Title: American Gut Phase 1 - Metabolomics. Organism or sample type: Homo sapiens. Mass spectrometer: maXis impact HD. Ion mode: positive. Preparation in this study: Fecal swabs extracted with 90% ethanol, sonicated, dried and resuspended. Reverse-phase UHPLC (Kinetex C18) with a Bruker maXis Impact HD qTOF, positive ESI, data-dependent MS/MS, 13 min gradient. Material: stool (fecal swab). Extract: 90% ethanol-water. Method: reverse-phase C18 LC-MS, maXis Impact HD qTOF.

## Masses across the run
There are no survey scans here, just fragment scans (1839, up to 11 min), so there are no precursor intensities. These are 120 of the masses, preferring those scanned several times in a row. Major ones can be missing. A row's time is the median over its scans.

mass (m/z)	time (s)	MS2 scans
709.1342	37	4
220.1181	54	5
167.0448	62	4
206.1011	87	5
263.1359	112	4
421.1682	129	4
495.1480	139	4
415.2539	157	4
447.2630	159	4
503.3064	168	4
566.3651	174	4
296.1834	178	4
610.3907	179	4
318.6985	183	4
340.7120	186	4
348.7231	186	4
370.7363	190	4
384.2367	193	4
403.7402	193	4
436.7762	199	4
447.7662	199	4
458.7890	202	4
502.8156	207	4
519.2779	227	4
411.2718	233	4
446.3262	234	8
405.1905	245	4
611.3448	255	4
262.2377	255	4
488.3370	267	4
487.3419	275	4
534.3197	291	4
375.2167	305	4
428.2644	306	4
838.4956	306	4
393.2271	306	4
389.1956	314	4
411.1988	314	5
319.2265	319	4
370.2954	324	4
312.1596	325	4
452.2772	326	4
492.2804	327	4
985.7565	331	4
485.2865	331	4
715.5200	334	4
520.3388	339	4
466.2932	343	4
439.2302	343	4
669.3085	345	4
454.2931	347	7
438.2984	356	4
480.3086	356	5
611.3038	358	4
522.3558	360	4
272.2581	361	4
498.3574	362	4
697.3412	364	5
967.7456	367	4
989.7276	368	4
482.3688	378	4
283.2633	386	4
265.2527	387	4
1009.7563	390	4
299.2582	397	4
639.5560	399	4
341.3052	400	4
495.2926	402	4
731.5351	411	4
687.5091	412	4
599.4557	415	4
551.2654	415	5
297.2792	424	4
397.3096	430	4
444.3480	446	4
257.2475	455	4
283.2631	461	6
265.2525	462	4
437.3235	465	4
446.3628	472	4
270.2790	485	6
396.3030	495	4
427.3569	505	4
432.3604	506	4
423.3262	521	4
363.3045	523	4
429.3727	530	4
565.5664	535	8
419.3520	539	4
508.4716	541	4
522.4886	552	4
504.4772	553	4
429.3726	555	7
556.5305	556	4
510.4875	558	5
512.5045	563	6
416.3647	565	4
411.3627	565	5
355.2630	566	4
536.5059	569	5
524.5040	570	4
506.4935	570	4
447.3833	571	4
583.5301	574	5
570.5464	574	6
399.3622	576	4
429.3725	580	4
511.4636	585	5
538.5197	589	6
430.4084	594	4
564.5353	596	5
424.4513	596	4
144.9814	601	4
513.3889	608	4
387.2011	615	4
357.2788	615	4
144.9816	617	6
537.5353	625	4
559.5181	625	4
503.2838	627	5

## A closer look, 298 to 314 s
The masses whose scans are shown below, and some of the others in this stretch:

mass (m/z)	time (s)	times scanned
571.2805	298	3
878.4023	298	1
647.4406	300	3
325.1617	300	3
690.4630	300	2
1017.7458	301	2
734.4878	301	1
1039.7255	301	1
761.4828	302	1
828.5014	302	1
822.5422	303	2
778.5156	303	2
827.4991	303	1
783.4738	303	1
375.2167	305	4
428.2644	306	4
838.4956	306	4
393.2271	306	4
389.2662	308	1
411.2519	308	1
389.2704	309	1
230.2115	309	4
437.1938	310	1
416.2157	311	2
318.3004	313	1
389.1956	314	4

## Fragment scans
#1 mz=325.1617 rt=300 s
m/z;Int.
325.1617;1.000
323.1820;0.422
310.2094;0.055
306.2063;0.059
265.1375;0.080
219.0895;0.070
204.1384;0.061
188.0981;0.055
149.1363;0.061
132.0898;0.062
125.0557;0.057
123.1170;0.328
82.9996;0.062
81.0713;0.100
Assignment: Best ion formula, uncertain: C15H26NaO6+. This scan alone may not settle the call.

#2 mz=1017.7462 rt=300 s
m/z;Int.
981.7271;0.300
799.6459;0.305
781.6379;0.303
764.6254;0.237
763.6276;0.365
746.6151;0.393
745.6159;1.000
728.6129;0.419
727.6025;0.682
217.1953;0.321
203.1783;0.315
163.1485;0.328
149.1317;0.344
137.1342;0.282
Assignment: Precursor loses 2 H2O to 981.7271. By mass alone: 163.1485 C12H19+, 149.1317 C11H17+.

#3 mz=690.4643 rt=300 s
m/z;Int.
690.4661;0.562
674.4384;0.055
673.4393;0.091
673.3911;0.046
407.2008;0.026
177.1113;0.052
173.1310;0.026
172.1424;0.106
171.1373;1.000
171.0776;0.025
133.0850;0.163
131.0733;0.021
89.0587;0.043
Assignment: [M+NH4]+ of C32H64O14, probably CCCCCCCC(=O)OCCOCCOCCOCCOCCOCCOCCOCCOCCOCCOCCOCCO. (p = 0.75). Class: Fatty Acyls.
Structure candidates for C32H64O14 [M+NH4]+, most likely first:
- CCCCCCCC(=O)OCCOCCOCCOCCOCCOCCOCCOCCOCCOCCOCCOCCO: 0.75
- something else: 0.25
Peaks:
- m/z 89.0587 C4H9O2+ (*CCOCCO)
- m/z 133.0850 C6H13O3+ (*CCOCCOCCO)
- m/z 171.1373 C10H19O2+ (*CCOC(=O)CCCCCCC)
- m/z 177.1113 C8H17O4+ (*CCOCCOCCOCCO)
- m/z 673.4393 C32H65O14+ (loss of NH3)
- m/z 690.4661 C32H68NO14+ (precursor)

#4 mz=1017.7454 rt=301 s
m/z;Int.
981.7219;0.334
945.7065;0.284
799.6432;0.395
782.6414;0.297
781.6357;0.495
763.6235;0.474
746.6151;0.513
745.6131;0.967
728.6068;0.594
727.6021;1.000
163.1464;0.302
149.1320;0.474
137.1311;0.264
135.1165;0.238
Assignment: Precursor loses 2 H2O to 981.7219. By mass alone: 149.1320 C11H17+, 135.1165 C10H15+.

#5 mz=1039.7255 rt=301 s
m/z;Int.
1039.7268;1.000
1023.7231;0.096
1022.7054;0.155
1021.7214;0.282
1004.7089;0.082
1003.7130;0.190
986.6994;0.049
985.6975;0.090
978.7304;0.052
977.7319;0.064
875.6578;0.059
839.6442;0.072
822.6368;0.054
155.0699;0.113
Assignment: Precursor loses 3 H2O to 985.6975.

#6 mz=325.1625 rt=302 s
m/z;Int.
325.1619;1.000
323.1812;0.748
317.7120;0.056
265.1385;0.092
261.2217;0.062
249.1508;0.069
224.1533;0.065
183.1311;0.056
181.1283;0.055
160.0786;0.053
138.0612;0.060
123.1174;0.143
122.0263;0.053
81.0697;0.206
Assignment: Best ion formula, uncertain: C15H26NaO6+. This scan alone may not settle the call.

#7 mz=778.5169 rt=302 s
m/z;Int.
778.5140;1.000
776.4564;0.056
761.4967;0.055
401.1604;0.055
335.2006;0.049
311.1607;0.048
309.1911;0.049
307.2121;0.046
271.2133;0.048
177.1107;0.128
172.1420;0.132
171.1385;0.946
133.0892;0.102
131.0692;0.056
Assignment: The ion is C36H76NO16+. This ion alone may not settle the call. (p = 0.92).
Peaks:
- m/z 131.0692 C6H11O3+
- m/z 171.1385 C10H19O2+
- m/z 307.2121 C15H31O6+
- m/z 309.1911 C14H29O7+
- m/z 335.2006 C23H27O2+
- m/z 401.1604 C22H25O7+
- m/z 778.5140 C36H76NO16+ (precursor)

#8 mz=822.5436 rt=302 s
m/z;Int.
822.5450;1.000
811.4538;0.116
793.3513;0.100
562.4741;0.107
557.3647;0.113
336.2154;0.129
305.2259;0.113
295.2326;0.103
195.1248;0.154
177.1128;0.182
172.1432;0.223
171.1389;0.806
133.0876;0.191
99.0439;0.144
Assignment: The ion is C38H80NO17+. This scan alone may not settle the call.

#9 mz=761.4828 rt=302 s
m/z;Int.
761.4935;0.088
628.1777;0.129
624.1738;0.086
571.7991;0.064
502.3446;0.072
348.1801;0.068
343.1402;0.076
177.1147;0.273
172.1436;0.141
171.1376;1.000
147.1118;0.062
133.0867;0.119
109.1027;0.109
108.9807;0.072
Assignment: By mass alone: 147.1118 C6H15N2O2+, 133.0867 C6H13O3+.

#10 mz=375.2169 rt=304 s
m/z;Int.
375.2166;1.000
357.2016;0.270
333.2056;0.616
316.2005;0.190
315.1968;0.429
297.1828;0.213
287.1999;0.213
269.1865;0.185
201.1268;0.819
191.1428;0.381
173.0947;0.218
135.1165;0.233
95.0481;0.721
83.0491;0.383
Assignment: The ion is C22H31O5+. (p = 1.00). Class: Prenol lipids.
Peaks:
- m/z 83.0491 C5H7O+
- m/z 95.0481 C6H7O+
- m/z 135.1165 C10H15+
- m/z 191.1428 C13H19O+
- m/z 201.1268 C14H17O+
- m/z 287.1999 C19H27O2+ (loss of C3H4O3)
- m/z 315.1968 C20H27O3+ (loss of C2H4O2)
- m/z 333.2056 C20H29O4+ (loss of C2H2O)
- m/z 375.2166 C22H31O5+ (precursor)

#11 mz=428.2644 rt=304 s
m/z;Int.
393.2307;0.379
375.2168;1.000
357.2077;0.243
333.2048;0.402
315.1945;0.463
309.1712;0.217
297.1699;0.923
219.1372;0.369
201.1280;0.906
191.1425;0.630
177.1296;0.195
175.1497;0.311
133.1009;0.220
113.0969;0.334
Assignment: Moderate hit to Forskolin, C=CC1(C)CC(=O)C2(O)C(C)(O1)C(OC(C)=O)C(O)C1C(C)(C)CCC(O)C12C; C22H34O7 as [M+NH4]+. The formula is firmer than the structure. (Prenol lipids).
Peaks:
- m/z 113.0969 C7H13O+
- m/z 133.1009 C10H13+
- m/z 191.1425 C13H19O+
- m/z 201.1280 C14H17O+
- m/z 219.1372 C14H19O2+
- m/z 297.1699 C16H25O5+
- m/z 315.1945 C20H27O3+
- m/z 333.2048 C20H29O4+
- m/z 375.2168 C22H31O5+ (loss of 2 H2O + NH3)

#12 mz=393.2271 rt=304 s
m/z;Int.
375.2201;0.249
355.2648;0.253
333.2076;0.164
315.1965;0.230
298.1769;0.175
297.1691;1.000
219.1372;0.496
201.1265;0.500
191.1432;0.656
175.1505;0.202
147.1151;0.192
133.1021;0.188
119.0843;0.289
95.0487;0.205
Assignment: Appears at about the same time as scan 11, and the two masses fit one molecule, C22H34O7, as [M+NH4]+ there and [M+H-H2O]+ here. So this ion is probably C22H33O6+.
Peaks:
- m/z 95.0487 C6H7O+
- m/z 133.1021 C10H13+
- m/z 191.1432 C13H19O+
- m/z 201.1265 C14H17O+
- m/z 219.1372 C14H19O2+
- m/z 297.1691 C16H25O5+ (loss of C6H8O)
- m/z 298.1769 C16H26O5+•
- m/z 315.1965 C20H27O3+ (loss of C2H6O3)
- m/z 333.2076 C20H29O4+ (loss of C2H4O2)

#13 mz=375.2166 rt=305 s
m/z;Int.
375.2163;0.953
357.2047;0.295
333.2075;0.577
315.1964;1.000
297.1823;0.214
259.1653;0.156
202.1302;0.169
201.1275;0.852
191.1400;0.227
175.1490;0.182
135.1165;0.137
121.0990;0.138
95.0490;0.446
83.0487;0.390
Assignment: Elutes with scan 11, and the two masses fit one molecule, C22H34O7, as [M+NH4]+ there and [M+H-2H2O]+ here. The ion is then C22H31O5+.
Peaks:
- m/z 83.0487 C5H7O+
- m/z 95.0490 C6H7O+
- m/z 135.1165 C10H15+
- m/z 175.1490 C13H19+
- m/z 201.1275 C14H17O+
- m/z 315.1964 C20H27O3+ (loss of C2H4O2)
- m/z 333.2075 C20H29O4+ (loss of C2H2O)
- m/z 357.2047 C22H29O4+ (loss of H2O)
- m/z 375.2163 C22H31O5+ (precursor)

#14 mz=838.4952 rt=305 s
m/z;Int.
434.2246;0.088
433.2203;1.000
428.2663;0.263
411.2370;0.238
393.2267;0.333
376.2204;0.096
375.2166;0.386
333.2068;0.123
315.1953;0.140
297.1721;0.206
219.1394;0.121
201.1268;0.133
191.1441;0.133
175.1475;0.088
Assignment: Appears at about the same time as scan 11, and the two masses fit one molecule, C22H34O7, as [M+NH4]+ there and [2M+NH4]+ here. The ion is then C44H72NO14+.
Peaks:
- m/z 175.1475 C13H19+
- m/z 191.1441 C13H19O+
- m/z 201.1268 C14H17O+
- m/z 297.1721 C19H23NO2+•
- m/z 315.1953 C20H27O3+
- m/z 333.2068 C20H29O4+
- m/z 375.2166 C22H31O5+
- m/z 393.2267 C22H33O6+
- m/z 411.2370 C22H35O7+
- m/z 428.2663 C22H38NO7+
- m/z 433.2203 C24H33O7+

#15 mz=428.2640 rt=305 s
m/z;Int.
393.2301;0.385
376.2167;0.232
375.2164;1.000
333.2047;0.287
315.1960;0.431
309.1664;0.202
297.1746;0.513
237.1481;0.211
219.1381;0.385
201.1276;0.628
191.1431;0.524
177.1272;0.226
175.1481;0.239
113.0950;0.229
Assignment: Tentative: Forskolin (C22H34O7, [M+NH4]+), C=CC1(C)CC(=O)C2(O)C(C)(O1)C(OC(C)=O)C(O)C1C(C)(C)CCC(O)C12C, or a close isomer. Compound class: Lipids and lipid-like molecules / Prenol lipids.
Peaks:
- m/z 175.1481 C13H19+
- m/z 177.1272 C12H17O+
- m/z 191.1431 C13H19O+
- m/z 201.1276 C14H17O+
- m/z 219.1381 C14H19O2+
- m/z 237.1481 C14H21O3+
- m/z 315.1960 C20H27O3+
- m/z 333.2047 C20H29O4+
- m/z 375.2164 C22H31O5+ (loss of 2 H2O + NH3)

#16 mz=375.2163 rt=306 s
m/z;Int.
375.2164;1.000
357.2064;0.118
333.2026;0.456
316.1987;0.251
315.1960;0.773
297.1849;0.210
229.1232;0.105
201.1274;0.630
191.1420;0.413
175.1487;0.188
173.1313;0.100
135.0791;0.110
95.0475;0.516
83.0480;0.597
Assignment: Appears at about the same time as scan 11, and together they fit one molecule, C22H34O7, as [M+NH4]+ there and [M+H-2H2O]+ here. So this ion is probably C22H31O5+.
Structure candidates for C22H34O7 [M+H-2H2O]+, most likely first:
- Forskolin, C=CC1(C)CC(=O)C2(O)C(C)(O1)C(OC(C)=O)C(O)C1C(C)(C)CCC(O)C12C: 0.10
- Isoforskolin, C=CC1(C)CC(=O)C2(O)C(C)(O1)C(O)C(OC(C)=O)C1C(C)(C)CCC(O)C12C: 0.03
- something else: 0.87
Peaks:
- m/z 173.1313 C13H17+
- m/z 175.1487 C13H19+
- m/z 191.1420 C13H19O+
- m/z 201.1274 C14H17O+
- m/z 229.1232 C15H17O2+
- m/z 297.1849 C20H25O2+ (loss of C2H6O3)
- m/z 315.1960 C20H27O3+ (loss of C2H4O2)
- m/z 357.2064 C22H29O4+ (loss of H2O)
- m/z 375.2164 C22H31O5+ (precursor)

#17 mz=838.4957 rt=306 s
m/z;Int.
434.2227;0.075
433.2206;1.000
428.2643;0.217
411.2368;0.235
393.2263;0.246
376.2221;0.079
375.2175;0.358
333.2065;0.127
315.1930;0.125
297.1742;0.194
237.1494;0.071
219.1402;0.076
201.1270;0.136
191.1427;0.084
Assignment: Appears at about the same time as scan 11, and the two masses fit one molecule, C22H34O7, as [M+NH4]+ there and [2M+NH4]+ here. That would make the ion C44H72NO14+.
Peaks:
- m/z 191.1427 C13H19O+
- m/z 201.1270 C14H17O+
- m/z 237.1494 C14H21O3+
- m/z 333.2065 C20H29O4+
- m/z 375.2175 C22H31O5+
- m/z 393.2263 C22H33O6+
- m/z 411.2368 C22H35O7+
- m/z 428.2643 C22H38NO7+
- m/z 433.2206 C24H33O7+

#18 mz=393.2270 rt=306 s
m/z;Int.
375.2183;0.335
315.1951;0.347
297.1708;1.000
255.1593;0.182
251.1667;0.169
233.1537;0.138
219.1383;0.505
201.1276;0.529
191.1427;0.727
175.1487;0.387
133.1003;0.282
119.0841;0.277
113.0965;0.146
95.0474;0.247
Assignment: Elutes with scan 11, and the two masses fit one molecule, C22H34O7, as [M+NH4]+ there and [M+H-H2O]+ here. That would make the ion C22H33O6+.
Peaks:
- m/z 113.0965 C7H13O+
- m/z 133.1003 C10H13+
- m/z 175.1487 C13H19+
- m/z 191.1427 C13H19O+
- m/z 201.1276 C14H17O+
- m/z 219.1383 C14H19O2+
- m/z 233.1537 C15H21O2+
- m/z 255.1593 C14H23O4+
- m/z 297.1708 C16H25O5+ (loss of C6H8O)
- m/z 315.1951 C20H27O3+ (loss of C2H6O3)
- m/z 375.2183 C22H31O5+ (loss of H2O)

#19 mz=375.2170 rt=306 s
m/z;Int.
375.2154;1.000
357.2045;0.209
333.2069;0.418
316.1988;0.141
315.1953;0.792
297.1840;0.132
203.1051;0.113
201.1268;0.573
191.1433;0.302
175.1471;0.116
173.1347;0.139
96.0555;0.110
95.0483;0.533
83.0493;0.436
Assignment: Elutes with scan 11, and the two masses fit one molecule, C22H34O7, as [M+NH4]+ there and [M+H-2H2O]+ here. The ion is then C22H31O5+.
Peaks:
- m/z 83.0493 C5H7O+
- m/z 95.0483 C6H7O+
- m/z 175.1471 C13H19+
- m/z 191.1433 C13H19O+
- m/z 201.1268 C14H17O+
- m/z 297.1840 C20H25O2+ (loss of C2H6O3)
- m/z 315.1953 C20H27O3+ (loss of C2H4O2)
- m/z 333.2069 C20H29O4+ (loss of C2H2O)
- m/z 357.2045 C22H29O4+ (loss of H2O)
- m/z 375.2154 C22H31O5+ (precursor)

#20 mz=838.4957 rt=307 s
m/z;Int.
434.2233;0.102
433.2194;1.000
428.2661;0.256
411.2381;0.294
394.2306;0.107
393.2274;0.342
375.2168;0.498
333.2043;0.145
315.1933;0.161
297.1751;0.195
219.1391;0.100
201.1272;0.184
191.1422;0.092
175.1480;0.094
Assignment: Appears at about the same time as scan 11, and together they fit one molecule, C22H34O7, as [M+NH4]+ there and [2M+NH4]+ here. That would make the ion C44H72NO14+.
Peaks:
- m/z 175.1480 C13H19+
- m/z 191.1422 C13H19O+
- m/z 201.1272 C14H17O+
- m/z 219.1391 C14H19O2+
- m/z 315.1933 C20H27O3+
- m/z 333.2043 C20H29O4+
- m/z 375.2168 C22H31O5+
- m/z 393.2274 C22H33O6+
- m/z 411.2381 C22H35O7+
- m/z 428.2661 C22H38NO7+
- m/z 433.2194 C24H33O7+

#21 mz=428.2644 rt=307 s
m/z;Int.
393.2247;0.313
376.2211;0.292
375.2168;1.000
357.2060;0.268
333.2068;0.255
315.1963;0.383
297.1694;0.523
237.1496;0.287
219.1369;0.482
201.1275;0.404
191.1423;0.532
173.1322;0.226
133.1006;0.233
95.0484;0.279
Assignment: [M+NH4]+ of C22H34O7. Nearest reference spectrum Forskolin, C=CC1(C)CC(=O)C2(O)C(C)(O1)C(OC(C)=O)C(O)C1C(C)(C)CCC(O)C12C; the fit is partial, so an isomer is as likely. Compound class: Prenol lipids.
Peaks:
- m/z 95.0484 C6H7O+
- m/z 133.1006 C10H13+
- m/z 173.1322 C13H17+
- m/z 191.1423 C13H19O+
- m/z 201.1275 C14H17O+
- m/z 219.1369 C14H19O2+
- m/z 237.1496 C14H21O3+
- m/z 297.1694 C16H25O5+
- m/z 315.1963 C20H27O3+
- m/z 333.2068 C20H29O4+
- m/z 375.2168 C22H31O5+ (loss of 2 H2O + NH3)

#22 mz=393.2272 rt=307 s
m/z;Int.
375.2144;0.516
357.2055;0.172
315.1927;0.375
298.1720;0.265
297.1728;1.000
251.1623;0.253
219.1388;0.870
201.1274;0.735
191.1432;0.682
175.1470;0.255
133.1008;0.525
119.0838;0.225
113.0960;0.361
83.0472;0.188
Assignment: Appears at about the same time as scan 11, and together they fit one molecule, C22H34O7, as [M+NH4]+ there and [M+H-H2O]+ here. That would make the ion C22H33O6+.
Peaks:
- m/z 113.0960 C7H13O+
- m/z 133.1008 C10H13+
- m/z 175.1470 C13H19+
- m/z 191.1432 C13H19O+
- m/z 201.1274 C14H17O+
- m/z 219.1388 C14H19O2+
- m/z 357.2055 C22H29O4+ (loss of 2 H2O)
- m/z 375.2144 C22H31O5+ (loss of H2O)

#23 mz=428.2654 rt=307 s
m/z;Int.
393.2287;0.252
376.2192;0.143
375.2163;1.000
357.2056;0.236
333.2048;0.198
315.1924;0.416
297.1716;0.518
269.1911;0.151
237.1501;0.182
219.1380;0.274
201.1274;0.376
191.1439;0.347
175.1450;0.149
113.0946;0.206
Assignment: The ion is C22H38NO7+. (p = 1.00). Class: Prenol lipids.
Peaks:
- m/z 191.1439 C13H19O+
- m/z 201.1274 C14H17O+
- m/z 219.1380 C14H19O2+
- m/z 269.1911 C19H25O+
- m/z 297.1716 C19H23NO2+•
- m/z 333.2048 C20H29O4+
- m/z 357.2056 C22H29O4+
- m/z 375.2163 C22H31O5+ (loss of 2 H2O + NH3)
- m/z 393.2287 C22H33O6+ (loss of H2O + NH3)

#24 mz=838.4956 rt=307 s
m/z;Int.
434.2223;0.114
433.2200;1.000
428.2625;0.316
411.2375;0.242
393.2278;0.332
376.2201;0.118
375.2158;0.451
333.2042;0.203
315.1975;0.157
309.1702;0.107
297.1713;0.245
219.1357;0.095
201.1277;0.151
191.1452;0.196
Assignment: Comes out with scan 11, and together they fit one molecule, C22H34O7, as [M+NH4]+ there and [2M+NH4]+ here. That would make the ion C44H72NO14+.
Peaks:
- m/z 201.1277 C14H17O+
- m/z 309.1702 C17H25O5+
- m/z 315.1975 C23H25N+•
- m/z 333.2042 C20H29O4+
- m/z 375.2158 C22H31O5+
- m/z 393.2278 C22H33O6+
- m/z 411.2375 C22H35O7+
- m/z 428.2625 C22H38NO7+
- m/z 433.2200 C24H33O7+

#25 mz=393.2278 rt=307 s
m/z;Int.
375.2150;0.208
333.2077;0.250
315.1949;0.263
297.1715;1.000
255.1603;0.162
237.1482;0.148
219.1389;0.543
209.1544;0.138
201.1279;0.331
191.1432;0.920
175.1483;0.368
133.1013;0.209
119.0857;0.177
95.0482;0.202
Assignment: Comes out with scan 11, and the two masses fit one molecule, C22H34O7, as [M+NH4]+ there and [M+H-H2O]+ here. So this ion is probably C22H33O6+.
Peaks:
- m/z 95.0482 C6H7O+
- m/z 119.0857 C9H11+
- m/z 133.1013 C10H13+
- m/z 175.1483 C13H19+
- m/z 191.1432 C13H19O+
- m/z 201.1279 C14H17O+
- m/z 209.1544 C13H21O2+
- m/z 219.1389 C14H19O2+
- m/z 237.1482 C14H21O3+
- m/z 255.1603 C14H23O4+
- m/z 315.1949 C20H27O3+ (loss of C2H6O3)
- m/z 333.2077 C20H29O4+ (loss of C2H4O2)
- m/z 375.2150 C22H31O5+ (loss of H2O)

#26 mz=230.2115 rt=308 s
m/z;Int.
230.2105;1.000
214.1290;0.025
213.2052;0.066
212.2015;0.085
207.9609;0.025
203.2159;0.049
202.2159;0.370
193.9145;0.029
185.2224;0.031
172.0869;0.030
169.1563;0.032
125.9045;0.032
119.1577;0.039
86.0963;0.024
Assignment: Ion C13H28NO2+, likely [M+H]+ of C13H27NO2; structure open. This scan alone may not settle the call. (p = 0.87).
Peaks:
- m/z 86.0963 C5H12N+
- m/z 202.2159 C12H28NO+ (loss of CO)
- m/z 212.2015 C13H26NO+ (loss of H2O)
- m/z 230.2105 C13H28NO2+ (precursor)

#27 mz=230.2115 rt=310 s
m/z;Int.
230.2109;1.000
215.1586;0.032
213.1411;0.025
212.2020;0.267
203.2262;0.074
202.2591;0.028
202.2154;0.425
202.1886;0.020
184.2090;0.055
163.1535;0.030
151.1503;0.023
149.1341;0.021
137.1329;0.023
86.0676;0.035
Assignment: Ion C13H28NO2+, likely [M+H]+ of C13H27NO2; structure open. This scan alone may not settle the call. (p = 0.78).
Structure candidates for C13H27NO2 [M+H]+, most likely first:
- CCCCCCCNCCCCCC(=O)O: 0.13
- something else: 0.87
Peaks:
- m/z 137.1329 C10H17+
- m/z 202.2154 C12H28NO+ (loss of CO)
- m/z 212.2020 C13H26NO+ (loss of H2O)
- m/z 230.2109 C13H28NO2+ (precursor)

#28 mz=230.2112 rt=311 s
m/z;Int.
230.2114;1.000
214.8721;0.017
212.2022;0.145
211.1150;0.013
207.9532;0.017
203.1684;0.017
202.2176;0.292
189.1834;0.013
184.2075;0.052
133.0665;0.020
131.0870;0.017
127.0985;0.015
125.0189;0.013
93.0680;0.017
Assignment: Ion C13H28NO2+, likely [M+H]+ of C13H27NO2; structure open. This scan alone may not settle the call. (p = 0.80).
Peaks:
- m/z 202.2176 C12H28NO+ (loss of CO)
- m/z 230.2114 C13H28NO2+ (precursor)

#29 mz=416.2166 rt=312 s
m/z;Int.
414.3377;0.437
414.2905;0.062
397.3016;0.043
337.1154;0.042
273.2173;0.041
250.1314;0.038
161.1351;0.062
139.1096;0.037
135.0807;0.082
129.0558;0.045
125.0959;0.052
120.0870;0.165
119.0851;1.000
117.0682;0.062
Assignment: By mass alone: 135.0807 C9H11O+, 119.0851 C9H11+.

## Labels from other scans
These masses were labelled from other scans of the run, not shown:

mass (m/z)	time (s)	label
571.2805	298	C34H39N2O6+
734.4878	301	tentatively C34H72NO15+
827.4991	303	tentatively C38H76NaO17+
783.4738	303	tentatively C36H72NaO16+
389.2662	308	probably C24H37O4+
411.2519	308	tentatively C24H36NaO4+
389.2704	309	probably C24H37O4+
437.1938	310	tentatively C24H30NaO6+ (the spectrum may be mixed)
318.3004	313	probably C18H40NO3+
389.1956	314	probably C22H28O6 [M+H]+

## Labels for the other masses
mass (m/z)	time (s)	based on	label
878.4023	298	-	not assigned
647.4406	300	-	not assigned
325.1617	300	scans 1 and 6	tentatively C15H26NaO6+
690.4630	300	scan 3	likely CCCCCCCC(=O)OCCOCCOCCOCCOCCOCCOCCOCCOCCOCCOCCOCCO, C32H64O14 [M+NH4]+, usually a lab contaminant
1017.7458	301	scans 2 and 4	not assigned
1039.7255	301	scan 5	not assigned
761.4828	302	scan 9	not assigned
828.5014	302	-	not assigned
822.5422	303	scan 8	probably C38H80NO17+
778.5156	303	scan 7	probably C36H76NO16+
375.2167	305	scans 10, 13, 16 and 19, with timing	probably [M+H-2H2O]+ of the molecule that gives 428.2644 (tentatively Forskolin or an isomer)
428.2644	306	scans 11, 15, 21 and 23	tentatively Forskolin or an isomer, C22H34O7 [M+NH4]+
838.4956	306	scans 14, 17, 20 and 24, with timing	probably [2M+NH4]+ of the molecule that gives 428.2644 (tentatively Forskolin or an isomer)
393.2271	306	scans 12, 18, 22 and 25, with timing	probably [M+H-H2O]+ of the molecule that gives 428.2644 (tentatively Forskolin or an isomer)
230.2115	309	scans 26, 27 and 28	probably C13H27NO2 [M+H]+
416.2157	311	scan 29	not assigned

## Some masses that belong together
- At 306 s, 4 masses probably come from one molecule, tentatively Forskolin or an isomer (C22H34O7): 428.2644 [M+NH4]+, 393.2271 [M+H-H2O]+, 375.2167 [M+H-2H2O]+ and 838.4956 [2M+NH4]+.